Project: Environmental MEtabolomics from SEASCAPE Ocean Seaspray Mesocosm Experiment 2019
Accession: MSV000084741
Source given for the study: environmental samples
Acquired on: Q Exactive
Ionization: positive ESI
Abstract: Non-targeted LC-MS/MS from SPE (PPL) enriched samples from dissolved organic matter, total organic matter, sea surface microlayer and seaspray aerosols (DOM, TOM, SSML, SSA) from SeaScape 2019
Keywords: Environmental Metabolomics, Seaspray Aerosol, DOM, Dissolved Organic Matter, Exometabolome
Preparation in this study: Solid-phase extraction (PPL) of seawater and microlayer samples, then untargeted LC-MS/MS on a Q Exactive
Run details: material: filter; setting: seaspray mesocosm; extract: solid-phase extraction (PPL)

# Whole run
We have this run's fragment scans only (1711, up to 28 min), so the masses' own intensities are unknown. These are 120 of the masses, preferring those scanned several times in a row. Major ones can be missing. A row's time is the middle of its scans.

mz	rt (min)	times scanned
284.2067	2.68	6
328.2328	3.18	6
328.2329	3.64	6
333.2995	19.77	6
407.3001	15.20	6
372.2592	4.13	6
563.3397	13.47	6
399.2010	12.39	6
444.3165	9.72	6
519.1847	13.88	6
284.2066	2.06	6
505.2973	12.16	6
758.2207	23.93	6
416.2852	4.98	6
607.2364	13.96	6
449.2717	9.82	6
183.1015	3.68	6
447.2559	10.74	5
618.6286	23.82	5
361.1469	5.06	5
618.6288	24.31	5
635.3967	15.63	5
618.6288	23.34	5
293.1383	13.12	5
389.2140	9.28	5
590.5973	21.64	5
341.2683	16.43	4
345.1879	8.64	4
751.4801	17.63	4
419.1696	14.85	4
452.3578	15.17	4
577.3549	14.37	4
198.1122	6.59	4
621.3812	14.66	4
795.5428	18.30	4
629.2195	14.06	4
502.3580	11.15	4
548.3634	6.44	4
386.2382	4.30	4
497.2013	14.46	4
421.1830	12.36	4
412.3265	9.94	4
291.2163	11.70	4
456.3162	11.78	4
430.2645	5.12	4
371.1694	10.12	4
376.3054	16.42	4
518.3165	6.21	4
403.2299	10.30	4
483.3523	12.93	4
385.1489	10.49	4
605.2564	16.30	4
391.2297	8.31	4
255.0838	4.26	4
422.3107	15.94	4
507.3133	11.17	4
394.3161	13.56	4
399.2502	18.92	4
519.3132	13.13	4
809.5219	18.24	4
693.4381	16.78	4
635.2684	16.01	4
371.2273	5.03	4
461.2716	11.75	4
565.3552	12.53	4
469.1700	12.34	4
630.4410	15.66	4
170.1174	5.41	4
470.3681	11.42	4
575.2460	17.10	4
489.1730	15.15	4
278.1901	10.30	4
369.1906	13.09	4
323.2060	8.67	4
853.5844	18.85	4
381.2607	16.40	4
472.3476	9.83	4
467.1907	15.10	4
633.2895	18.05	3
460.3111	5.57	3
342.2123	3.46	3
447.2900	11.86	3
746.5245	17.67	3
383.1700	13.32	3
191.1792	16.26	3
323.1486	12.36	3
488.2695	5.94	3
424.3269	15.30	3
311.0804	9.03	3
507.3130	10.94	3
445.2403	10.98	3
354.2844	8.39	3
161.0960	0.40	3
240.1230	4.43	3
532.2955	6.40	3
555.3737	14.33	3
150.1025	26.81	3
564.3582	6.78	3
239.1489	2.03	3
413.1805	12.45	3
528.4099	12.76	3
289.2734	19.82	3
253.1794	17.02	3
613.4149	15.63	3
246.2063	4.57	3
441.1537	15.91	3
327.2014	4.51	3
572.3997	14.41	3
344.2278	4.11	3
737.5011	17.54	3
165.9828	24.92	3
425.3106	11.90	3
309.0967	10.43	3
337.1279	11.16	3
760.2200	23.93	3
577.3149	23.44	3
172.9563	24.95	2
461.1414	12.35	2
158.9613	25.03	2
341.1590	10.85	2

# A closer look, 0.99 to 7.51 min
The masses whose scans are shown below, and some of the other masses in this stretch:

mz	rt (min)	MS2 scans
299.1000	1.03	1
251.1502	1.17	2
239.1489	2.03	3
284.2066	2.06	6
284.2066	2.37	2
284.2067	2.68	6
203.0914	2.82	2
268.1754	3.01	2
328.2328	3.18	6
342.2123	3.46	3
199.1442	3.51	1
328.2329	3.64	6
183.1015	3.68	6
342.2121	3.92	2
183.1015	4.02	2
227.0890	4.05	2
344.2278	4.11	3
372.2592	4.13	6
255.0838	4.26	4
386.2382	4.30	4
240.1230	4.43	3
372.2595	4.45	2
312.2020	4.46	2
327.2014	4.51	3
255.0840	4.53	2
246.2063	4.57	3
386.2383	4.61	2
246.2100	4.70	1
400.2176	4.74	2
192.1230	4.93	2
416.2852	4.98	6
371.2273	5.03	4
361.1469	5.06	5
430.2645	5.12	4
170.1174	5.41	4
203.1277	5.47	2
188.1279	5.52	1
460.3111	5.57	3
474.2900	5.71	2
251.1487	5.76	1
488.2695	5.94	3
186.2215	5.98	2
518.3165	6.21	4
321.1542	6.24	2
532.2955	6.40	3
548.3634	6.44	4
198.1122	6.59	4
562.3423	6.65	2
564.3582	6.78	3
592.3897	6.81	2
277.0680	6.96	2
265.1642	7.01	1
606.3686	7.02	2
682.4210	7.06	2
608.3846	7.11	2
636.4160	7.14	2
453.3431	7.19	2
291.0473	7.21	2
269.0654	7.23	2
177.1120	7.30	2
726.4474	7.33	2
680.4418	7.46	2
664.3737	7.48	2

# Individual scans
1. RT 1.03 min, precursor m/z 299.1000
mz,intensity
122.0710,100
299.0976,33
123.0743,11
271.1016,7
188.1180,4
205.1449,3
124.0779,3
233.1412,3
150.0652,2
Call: Fragments with one fitting formula: 122.0710 C6H8N3+. Candidate ion formulas, none certain: C12H19N4OS2+, score 0.12. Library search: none.

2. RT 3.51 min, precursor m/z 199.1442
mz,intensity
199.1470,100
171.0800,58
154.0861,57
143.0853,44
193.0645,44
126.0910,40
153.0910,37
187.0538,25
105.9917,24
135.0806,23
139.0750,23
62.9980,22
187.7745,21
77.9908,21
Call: Tentative composition C10H19N2O2+. A better scan would help confirm this.

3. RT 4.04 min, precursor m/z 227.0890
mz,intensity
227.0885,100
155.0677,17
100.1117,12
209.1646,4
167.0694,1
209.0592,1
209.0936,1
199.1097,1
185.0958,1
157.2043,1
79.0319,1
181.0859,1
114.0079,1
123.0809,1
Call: Tentative composition C9H16NaO5+. (p = 0.77).
Peak formulas, by exact mass:
  m/z 155.0677 C6H12NaO3+ loss of C3H4O2
  m/z 167.0694 C9H11O3+
  m/z 227.0885 precursor

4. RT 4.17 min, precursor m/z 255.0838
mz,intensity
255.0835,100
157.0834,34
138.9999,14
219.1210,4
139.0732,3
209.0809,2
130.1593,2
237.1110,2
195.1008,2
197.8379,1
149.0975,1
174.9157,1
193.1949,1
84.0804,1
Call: Ion C10H16NaO6+, likely [M+Na]+ of C10H16O6; structure open. A better scan would help confirm this. (p = 0.93).
Candidates for C10H16O6 [M+Na]+, with the chance of each:
  17% 4-[2,2-bis(hydroxymethyl)butoxy]-4-oxobut-2-enoic acid, CCC(CO)(CO)COC(=O)C=CC(=O)O
  83% other
Peak formulas, by exact mass:
  m/z 138.9999 C4H4NaO4+
  m/z 139.0732 C6H12NaO2+
  m/z 157.0834 C6H14NaO3+ loss of C4H2O3
  m/z 255.0835 precursor

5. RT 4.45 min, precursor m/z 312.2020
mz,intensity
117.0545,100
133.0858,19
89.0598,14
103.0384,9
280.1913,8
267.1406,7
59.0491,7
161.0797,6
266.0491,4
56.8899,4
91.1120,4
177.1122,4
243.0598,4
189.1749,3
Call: Ion C13H30NO7+, likely [M+NH4]+ of C13H26O7; structure open. (p = 0.88).
Candidates for C13H26O7 [M+NH4]+, with the chance of each:
  8% CCOCCOCCOCCOCCOCC(=O)OC
  7% CCOC(=O)CCOCCOCCOCCOCCO
  85% other
Peak formulas, by exact mass:
  m/z 59.0491 C3H7O+
  m/z 89.0598 C4H9O2+
  m/z 103.0384 C4H7O3+
  m/z 117.0545 C5H9O3+
  m/z 133.0858 C6H13O3+
  m/z 161.0797 C7H13O4+

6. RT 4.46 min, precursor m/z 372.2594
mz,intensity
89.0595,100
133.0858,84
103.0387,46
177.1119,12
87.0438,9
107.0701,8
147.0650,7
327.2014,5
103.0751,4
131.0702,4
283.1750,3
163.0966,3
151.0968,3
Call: Ion C16H38NO8+, likely [M+NH4]+ of C16H34O8; structure open. (p = 0.82).
Candidates for C16H34O8 [M+NH4]+, with the chance of each:
  13% CCOCCOCCOCCOCCOCCOCCOCCO
  87% other
Peak formulas, by exact mass:
  m/z 87.0438 C4H7O2+
  m/z 89.0595 C4H9O2+
  m/z 103.0387 C4H7O3+
  m/z 107.0701 C4H11O3+
  m/z 133.0858 C6H13O3+
  m/z 147.0650 C6H11O4+
  m/z 177.1119 C8H17O4+
  m/z 327.2014 C14H31O8+ loss of C2H7N

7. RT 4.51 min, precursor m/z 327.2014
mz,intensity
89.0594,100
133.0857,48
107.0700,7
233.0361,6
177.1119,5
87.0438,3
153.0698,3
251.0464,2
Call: [M+H]+ of C14H30O8; best candidate, uncertain: heptaethylene glycol, OCCOCCOCCOCCOCCOCCOCCO. (p = 0.57). Likely class: Organooxygen compounds.
Candidates for C14H30O8 [M+H]+, with the chance of each:
  57% heptaethylene glycol, OCCOCCOCCOCCOCCOCCOCCO
  43% other
Peak formulas, by exact mass:
  m/z 89.0594 C4H9O2+
  m/z 107.0700 C4H11O3+
  m/z 133.0857 C6H13O3+
  m/z 177.1119 C8H17O4+

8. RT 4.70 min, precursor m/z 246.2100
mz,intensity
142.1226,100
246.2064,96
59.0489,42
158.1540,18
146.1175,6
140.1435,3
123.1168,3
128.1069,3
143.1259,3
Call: No confident formula. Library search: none.

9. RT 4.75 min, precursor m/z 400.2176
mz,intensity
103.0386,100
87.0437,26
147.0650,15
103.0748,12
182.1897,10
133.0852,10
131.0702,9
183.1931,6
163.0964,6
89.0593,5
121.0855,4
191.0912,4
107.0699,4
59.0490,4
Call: Ion C16H34NO10+, likely [M+NH4]+ of C16H30O10; structure open. A better scan would help confirm this. (p = 0.77).
Peak formulas, by exact mass:
  m/z 87.0437 C4H7O2+
  m/z 89.0593 C4H9O2+
  m/z 103.0386 C4H7O3+
  m/z 103.0748 C5H11O2+
  m/z 121.0855 C5H13O3+
  m/z 131.0702 C6H11O3+
  m/z 133.0852 C6H13O3+
  m/z 147.0650 C6H11O4+
  m/z 163.0964 C7H15O4+
  m/z 182.1897 C12H24N+
  m/z 191.0912 C8H15O5+

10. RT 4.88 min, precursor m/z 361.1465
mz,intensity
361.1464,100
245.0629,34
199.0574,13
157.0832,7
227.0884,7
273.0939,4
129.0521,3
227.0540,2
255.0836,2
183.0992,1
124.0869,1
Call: Ion C14H26NaO9+, likely [M+Na]+ of C14H26O9; structure open. (p = 0.87).
Peak formulas, by exact mass:
  m/z 129.0521 C4H10NaO3+
  m/z 157.0832 C6H14NaO3+
  m/z 199.0574 C7H12NaO5+
  m/z 227.0884 C9H16NaO5+
  m/z 245.0629 C8H14NaO7+
  m/z 255.0836 C10H16NaO6+
  m/z 273.0939 C10H18NaO7+ loss of C4H8O2
  m/z 361.1464 precursor

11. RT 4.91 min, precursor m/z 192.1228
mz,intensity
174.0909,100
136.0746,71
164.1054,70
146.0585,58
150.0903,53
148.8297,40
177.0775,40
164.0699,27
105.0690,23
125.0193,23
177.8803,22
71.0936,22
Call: Tentative composition C8H18NO4+. A better scan would help confirm this.

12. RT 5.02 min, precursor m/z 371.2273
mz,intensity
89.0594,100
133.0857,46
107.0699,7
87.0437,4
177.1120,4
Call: Likely Octaethylene glycol, OCCOCCOCCOCCOCCOCCOCCOCCO (C16H34O9, [M+H]+). (p = 0.78). Likely class: Organooxygen compounds.
Candidates for C16H34O9 [M+H]+, with the chance of each:
  78% Octaethylene glycol, OCCOCCOCCOCCOCCOCCOCCOCCO
  22% other
Peak formulas, by exact mass:
  m/z 87.0437 C4H7O2+
  m/z 89.0594 C4H9O2+
  m/z 107.0699 C4H11O3+
  m/z 133.0857 C6H13O3+

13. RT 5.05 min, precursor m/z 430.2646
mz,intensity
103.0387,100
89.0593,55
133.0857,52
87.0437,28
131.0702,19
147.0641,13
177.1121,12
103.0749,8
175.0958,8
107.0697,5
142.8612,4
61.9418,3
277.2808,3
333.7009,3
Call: [M+NH4]+ of C18H36O10; best candidate, uncertain: CCOC(=O)COCCOCCOCCOCCOCCOCCOCCO. (p = 0.69). Likely class: Carboxylic acids and derivatives.
Candidates for C18H36O10 [M+NH4]+, with the chance of each:
  69% CCOC(=O)COCCOCCOCCOCCOCCOCCOCCO
  5% COC(=O)CCOCCOCCOCCOCCOCCOCCOCCO
  26% other
Peak formulas, by exact mass:
  m/z 87.0437 C4H7O2+
  m/z 89.0593 C4H9O2+
  m/z 103.0387 C4H7O3+
  m/z 103.0749 C5H11O2+
  m/z 107.0697 C4H11O3+
  m/z 131.0702 C6H11O3+
  m/z 133.0857 C6H13O3+
  m/z 147.0641 C6H11O4+
  m/z 175.0958 C8H15O4+
  m/z 177.1121 C8H17O4+

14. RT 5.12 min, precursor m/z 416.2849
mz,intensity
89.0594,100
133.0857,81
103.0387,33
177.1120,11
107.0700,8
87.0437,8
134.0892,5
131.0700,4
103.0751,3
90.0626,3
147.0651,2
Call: Ion C18H42NO9+, likely [M+NH4]+ of C18H38O9; structure open. (p = 0.81).
Candidates for C18H38O9 [M+NH4]+, with the chance of each:
  41% 3,6,9,12,15,18,21,24-octaoxahexacosan-1-ol, CCOCCOCCOCCOCCOCCOCCOCCOCCO
  59% other
Peak formulas, by exact mass:
  m/z 87.0437 C4H7O2+
  m/z 89.0594 C4H9O2+
  m/z 103.0387 C4H7O3+
  m/z 107.0700 C4H11O3+
  m/z 133.0857 C6H13O3+
  m/z 177.1120 C8H17O4+

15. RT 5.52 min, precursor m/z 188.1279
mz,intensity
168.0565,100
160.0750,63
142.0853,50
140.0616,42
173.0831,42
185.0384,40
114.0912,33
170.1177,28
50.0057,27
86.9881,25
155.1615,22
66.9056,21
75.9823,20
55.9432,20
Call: Ion C9H18NO3+, likely [M+H]+ of C9H17NO3; structure open.

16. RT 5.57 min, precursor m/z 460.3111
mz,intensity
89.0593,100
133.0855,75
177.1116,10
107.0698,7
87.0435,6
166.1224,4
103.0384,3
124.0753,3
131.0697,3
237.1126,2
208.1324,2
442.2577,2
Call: [M+NH4]+ of C20H42O10; best candidate, uncertain: PEG-10EO, CCOCCOCCOCCOCCOCCOCCOCCOCCOCCO. (p = 0.52).
Candidates for C20H42O10 [M+NH4]+, with the chance of each:
  52% PEG-10EO, CCOCCOCCOCCOCCOCCOCCOCCOCCOCCO
  48% other
Peak formulas, by exact mass:
  m/z 87.0435 C4H7O2+
  m/z 89.0593 C4H9O2+
  m/z 107.0698 C4H11O3+
  m/z 133.0855 C6H13O3+
  m/z 177.1116 C8H17O4+

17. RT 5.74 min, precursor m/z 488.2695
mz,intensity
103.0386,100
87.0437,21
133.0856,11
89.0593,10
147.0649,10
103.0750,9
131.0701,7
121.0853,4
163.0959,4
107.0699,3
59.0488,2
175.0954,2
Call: Ion C20H42NO12+, likely [M+NH4]+ of C20H38O12; structure open. (p = 0.88).
Candidates for C20H38O12 [M+NH4]+, with the chance of each:
  15% CCOC(=O)COCCOCCOCCOCCOCCOCCOCCOCC(=O)O (in silico)
  13% COC(=O)CCOCCOCCOCCOCCOCCOCCOCCOCC(=O)O
  4% COC(=O)COCCOCCOCCOCCOCCOCCOCCOCC(=O)OC
  3% CC(=O)OCCOCCOCCOCCOCCOCCOCCOCCOCC(=O)O
  65% other
Peak formulas, by exact mass:
  m/z 87.0437 C4H7O2+
  m/z 89.0593 C4H9O2+
  m/z 103.0386 C4H7O3+
  m/z 103.0750 C5H11O2+
  m/z 121.0853 C5H13O3+
  m/z 131.0701 C6H11O3+
  m/z 133.0856 C6H13O3+
  m/z 147.0649 C6H11O4+

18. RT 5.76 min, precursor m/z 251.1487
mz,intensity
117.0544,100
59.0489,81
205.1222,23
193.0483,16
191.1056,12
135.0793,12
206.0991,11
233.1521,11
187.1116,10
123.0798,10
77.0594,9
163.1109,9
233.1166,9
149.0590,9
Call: Ion C11H23O6+, likely [M+H]+ of C11H22O6; structure open. (p = 0.81).
Candidates for C11H22O6 [M+H]+, with the chance of each:
  9% 2,3,4,5,6-pentamethoxyhexanal, COCC(OC)C(OC)C(OC)C(C=O)OC
  4% 1-[2,2-bis(2-hydroxypropoxy)ethenoxy]propan-2-ol, CC(O)COC=C(OCC(C)O)OCC(C)O
  87% other
Peak formulas, by exact mass:
  m/z 59.0489 C3H7O+
  m/z 77.0594 C3H9O2+
  m/z 117.0544 C5H9O3+
  m/z 123.0798 C8H11O+
  m/z 135.0793 C9H11O+
  m/z 149.0590 C9H9O2+

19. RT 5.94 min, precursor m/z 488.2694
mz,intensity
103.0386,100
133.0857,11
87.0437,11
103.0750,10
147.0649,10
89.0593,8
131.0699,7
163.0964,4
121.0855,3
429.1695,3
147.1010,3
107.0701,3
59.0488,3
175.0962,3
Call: Ion C20H42NO12+, likely [M+NH4]+ of C20H38O12; structure open. (p = 0.90).
Candidates for C20H38O12 [M+NH4]+, with the chance of each:
  15% CCOC(=O)COCCOCCOCCOCCOCCOCCOCCOCC(=O)O (in silico)
  13% COC(=O)CCOCCOCCOCCOCCOCCOCCOCCOCC(=O)O
  4% COC(=O)COCCOCCOCCOCCOCCOCCOCCOCC(=O)OC
  3% CC(=O)OCCOCCOCCOCCOCCOCCOCCOCCOCC(=O)O
  65% other
Peak formulas, by exact mass:
  m/z 87.0437 C4H7O2+
  m/z 89.0593 C4H9O2+
  m/z 103.0386 C4H7O3+
  m/z 103.0750 C5H11O2+
  m/z 131.0699 C6H11O3+
  m/z 133.0857 C6H13O3+
  m/z 147.0649 C6H11O4+

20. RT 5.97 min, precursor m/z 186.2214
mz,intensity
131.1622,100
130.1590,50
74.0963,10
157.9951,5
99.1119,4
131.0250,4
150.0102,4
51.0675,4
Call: Ion formula C12H28N+; adduct and structure open. Much of the strong signal is not assigned to this ion.

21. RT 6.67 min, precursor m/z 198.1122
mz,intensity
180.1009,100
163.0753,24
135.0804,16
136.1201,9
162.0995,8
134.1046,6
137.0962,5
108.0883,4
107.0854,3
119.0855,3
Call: Ion C10H16NO3+, likely [M+H]+ of C10H15NO3; structure open. (p = 0.75).
Peak formulas, by exact mass:
  m/z 135.0804 C9H11O+ loss of CH5NO2
  m/z 137.0962 C9H13O+ loss of CH3NO2
  m/z 163.0753 C10H11O2+ loss of H2O + NH3
  m/z 180.1009 C10H14NO2+ loss of H2O

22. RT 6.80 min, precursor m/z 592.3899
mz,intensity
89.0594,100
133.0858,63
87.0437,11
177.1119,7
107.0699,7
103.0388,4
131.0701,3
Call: Ion C26H58NO13+, likely [M+NH4]+ of C26H54O13; structure open. (p = 0.75).
Candidates for C26H54O13 [M+NH4]+, with the chance of each:
  43% CCOCCOCCOCCOCCOCCOCCOCCOCCOCCOCCOCCOCCO
  5% OCCOCCOCCOCCOCCOCCCCOCCOCCOCCOCCOCCOCCO
  52% other
Peak formulas, by exact mass:
  m/z 87.0437 C4H7O2+
  m/z 89.0594 C4H9O2+
  m/z 107.0699 C4H11O3+
  m/z 133.0858 C6H13O3+
  m/z 177.1119 C8H17O4+

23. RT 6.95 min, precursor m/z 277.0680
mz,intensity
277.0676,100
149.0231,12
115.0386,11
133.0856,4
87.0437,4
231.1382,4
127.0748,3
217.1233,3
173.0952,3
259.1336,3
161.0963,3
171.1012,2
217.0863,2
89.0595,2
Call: Ion formula C12H14NaO6+; adduct and structure open. Another ion of the same compound would help confirm this.

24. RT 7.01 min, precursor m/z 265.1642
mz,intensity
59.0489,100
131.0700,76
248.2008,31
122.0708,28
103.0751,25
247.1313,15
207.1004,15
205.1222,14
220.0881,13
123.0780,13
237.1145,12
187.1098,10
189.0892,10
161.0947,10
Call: Ion C12H25O6+, likely [M+H]+ of C12H24O6; structure open. (p = 0.70).
Candidates for C12H24O6 [M+H]+, with the chance of each:
  19% 18-Crown-6, C1COCCOCCOCCOCCOCCO1
  81% other
Peak formulas, by exact mass:
  m/z 59.0489 C3H7O+
  m/z 103.0751 C5H11O2+
  m/z 131.0700 C6H11O3+

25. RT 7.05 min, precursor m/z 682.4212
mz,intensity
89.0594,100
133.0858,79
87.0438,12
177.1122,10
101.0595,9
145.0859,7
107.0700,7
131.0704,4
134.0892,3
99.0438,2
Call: Ion C29H64NO16+, likely [M+NH4]+ of C29H60O16; structure open. (p = 0.79).
Candidates for C29H60O16 [M+NH4]+, with the chance of each:
  9% OCCOCCOCCOCCOCCOCCOCCOCC(O)COCCOCCOCCOCCOCCOCCO (in silico)
  5% COC(O)COCCOCCOCCOCCOCCOCCOCCOCCOCCOCCOCCOCCOCCO
  3% OCCOCCOCCOCCOCCOCCOCC(O)CC(O)COCCOCCOCCOCCOCCOCCO (in silico)
  83% other
Peak formulas, by exact mass:
  m/z 87.0438 C4H7O2+
  m/z 89.0594 C4H9O2+
  m/z 101.0595 C5H9O2+
  m/z 107.0700 C4H11O3+
  m/z 131.0704 C6H11O3+
  m/z 133.0858 C6H13O3+
  m/z 145.0859 C7H13O3+
  m/z 177.1122 C8H17O4+

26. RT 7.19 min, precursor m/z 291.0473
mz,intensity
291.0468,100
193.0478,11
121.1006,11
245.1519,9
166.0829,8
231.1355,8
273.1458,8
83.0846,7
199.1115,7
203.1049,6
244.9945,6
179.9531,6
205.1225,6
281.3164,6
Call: Ion formula C12H12NaO7+; adduct and structure open. Another ion of the same compound would help confirm this.

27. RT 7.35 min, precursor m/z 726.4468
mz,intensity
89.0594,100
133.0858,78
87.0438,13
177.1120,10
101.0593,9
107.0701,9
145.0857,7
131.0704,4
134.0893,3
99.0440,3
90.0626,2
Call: Ion C31H68NO17+, likely [M+NH4]+ of C31H64O17; structure open. (p = 0.81). Likely class: Glycerolipids.
Candidates for C31H64O17 [M+NH4]+, with the chance of each:
  7% OCCOCCOCCOCCOCCOCCOCCOCC(O)COCCOCCOCCOCCOCCOCCOCCO (in silico)
  3% OCCOCCOCCOCCOCCOCCOCCOCCOCC(O)COCCOCCOCCOCCOCCOCCO (in silico)
  90% other
Peak formulas, by exact mass:
  m/z 87.0438 C4H7O2+
  m/z 89.0594 C4H9O2+
  m/z 101.0593 C5H9O2+
  m/z 107.0701 C4H11O3+
  m/z 133.0858 C6H13O3+
  m/z 145.0857 C7H13O3+
  m/z 177.1120 C8H17O4+

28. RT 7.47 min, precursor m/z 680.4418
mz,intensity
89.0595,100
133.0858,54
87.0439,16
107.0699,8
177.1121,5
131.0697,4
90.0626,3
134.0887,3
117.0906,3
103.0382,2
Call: Ion C30H66NO15+, likely [M+NH4]+ of C30H62O15; structure open. (p = 0.87). Likely class: Organooxygen compounds.
Candidates for C30H62O15 [M+NH4]+, with the chance of each:
  43% CCOCCOCCOCCOCCOCCOCCOCCOCCOCCOCCOCCOCCOCCOCCO
  17% OCCOCCOCCOCCOCCOCCOCCCCOCCOCCOCCOCCOCCOCCOCCO
  40% other
Peak formulas, by exact mass:
  m/z 87.0439 C4H7O2+
  m/z 89.0595 C4H9O2+
  m/z 107.0699 C4H11O3+
  m/z 133.0858 C6H13O3+
  m/z 177.1121 C8H17O4+

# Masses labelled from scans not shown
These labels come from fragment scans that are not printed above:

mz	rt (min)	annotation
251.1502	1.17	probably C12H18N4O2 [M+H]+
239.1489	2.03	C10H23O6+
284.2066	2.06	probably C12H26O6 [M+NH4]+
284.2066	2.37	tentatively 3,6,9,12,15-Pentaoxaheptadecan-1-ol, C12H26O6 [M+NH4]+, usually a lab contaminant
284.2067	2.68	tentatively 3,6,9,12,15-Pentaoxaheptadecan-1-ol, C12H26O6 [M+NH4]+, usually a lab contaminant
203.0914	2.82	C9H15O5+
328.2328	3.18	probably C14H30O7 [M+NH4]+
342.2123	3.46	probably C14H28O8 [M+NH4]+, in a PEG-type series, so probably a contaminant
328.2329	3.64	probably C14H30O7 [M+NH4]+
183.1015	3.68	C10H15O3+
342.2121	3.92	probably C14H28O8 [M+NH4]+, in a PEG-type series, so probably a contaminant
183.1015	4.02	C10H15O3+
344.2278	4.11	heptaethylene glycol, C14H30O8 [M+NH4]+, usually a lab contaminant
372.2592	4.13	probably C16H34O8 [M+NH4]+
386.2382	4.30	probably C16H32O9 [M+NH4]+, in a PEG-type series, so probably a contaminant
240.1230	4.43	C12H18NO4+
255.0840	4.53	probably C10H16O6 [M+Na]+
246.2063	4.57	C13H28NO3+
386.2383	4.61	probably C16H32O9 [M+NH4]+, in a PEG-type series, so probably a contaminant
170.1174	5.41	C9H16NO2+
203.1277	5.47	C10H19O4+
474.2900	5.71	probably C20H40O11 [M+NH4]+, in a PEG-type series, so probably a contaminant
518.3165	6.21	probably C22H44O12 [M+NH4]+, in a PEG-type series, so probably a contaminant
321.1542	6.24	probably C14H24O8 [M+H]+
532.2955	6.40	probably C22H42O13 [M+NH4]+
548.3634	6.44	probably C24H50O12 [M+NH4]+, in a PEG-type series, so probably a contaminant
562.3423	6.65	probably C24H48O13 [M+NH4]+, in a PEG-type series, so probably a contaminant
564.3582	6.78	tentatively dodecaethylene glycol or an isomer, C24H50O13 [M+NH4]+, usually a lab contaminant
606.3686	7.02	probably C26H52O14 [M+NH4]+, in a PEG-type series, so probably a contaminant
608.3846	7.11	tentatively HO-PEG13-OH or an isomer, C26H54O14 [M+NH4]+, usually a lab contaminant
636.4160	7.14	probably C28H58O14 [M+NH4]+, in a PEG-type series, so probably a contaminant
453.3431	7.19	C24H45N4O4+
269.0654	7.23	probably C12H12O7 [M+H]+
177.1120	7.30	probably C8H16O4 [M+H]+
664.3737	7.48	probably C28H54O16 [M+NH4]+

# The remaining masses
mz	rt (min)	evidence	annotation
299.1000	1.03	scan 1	unknown
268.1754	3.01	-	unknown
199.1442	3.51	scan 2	tentatively C10H19N2O2+
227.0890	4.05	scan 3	tentatively C9H16NaO5+
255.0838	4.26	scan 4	probably C10H16O6 [M+Na]+
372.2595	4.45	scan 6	probably C16H34O8 [M+NH4]+
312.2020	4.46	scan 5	probably C13H26O7 [M+NH4]+
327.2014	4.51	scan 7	tentatively heptaethylene glycol, C14H30O8 [M+H]+, usually a lab contaminant
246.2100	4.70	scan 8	unknown
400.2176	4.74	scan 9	probably C16H30O10 [M+NH4]+
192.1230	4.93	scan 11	tentatively C8H18NO4+
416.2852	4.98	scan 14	probably C18H38O9 [M+NH4]+
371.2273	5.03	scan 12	likely Octaethylene glycol, C16H34O9 [M+H]+, usually a lab contaminant
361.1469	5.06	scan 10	probably C14H26O9 [M+Na]+
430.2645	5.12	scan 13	tentatively CCOC(=O)COCCOCCOCCOCCOCCOCCOCCO, C18H36O10 [M+NH4]+, usually a lab contaminant
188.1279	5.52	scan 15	probably C9H17NO3 [M+H]+
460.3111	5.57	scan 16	tentatively PEG-10EO, C20H42O10 [M+NH4]+, usually a lab contaminant
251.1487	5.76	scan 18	probably C11H22O6 [M+H]+
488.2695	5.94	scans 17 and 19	probably C20H38O12 [M+NH4]+
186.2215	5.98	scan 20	probably C12H28N+ (the spectrum may be mixed)
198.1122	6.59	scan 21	probably C10H15NO3 [M+H]+
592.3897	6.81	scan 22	probably C26H54O13 [M+NH4]+, in a PEG-type series, so probably a contaminant
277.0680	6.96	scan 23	probably C12H14NaO6+
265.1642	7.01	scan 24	probably C12H24O6 [M+H]+
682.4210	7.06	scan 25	probably C29H60O16 [M+NH4]+, in a PEG-type series, so probably a contaminant
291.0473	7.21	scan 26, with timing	probably [M+Na]+ of the molecule that gives 269.0654 (C12H12O7)
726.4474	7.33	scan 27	probably C31H64O17 [M+NH4]+, in a PEG-type series, so probably a contaminant
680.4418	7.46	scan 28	probably C30H62O15 [M+NH4]+, in a PEG-type series, so probably a contaminant

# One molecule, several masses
- At 7.23 min, 2 masses probably come from one molecule, C12H12O7: 269.0654 [M+H]+ and 291.0473 [M+Na]+.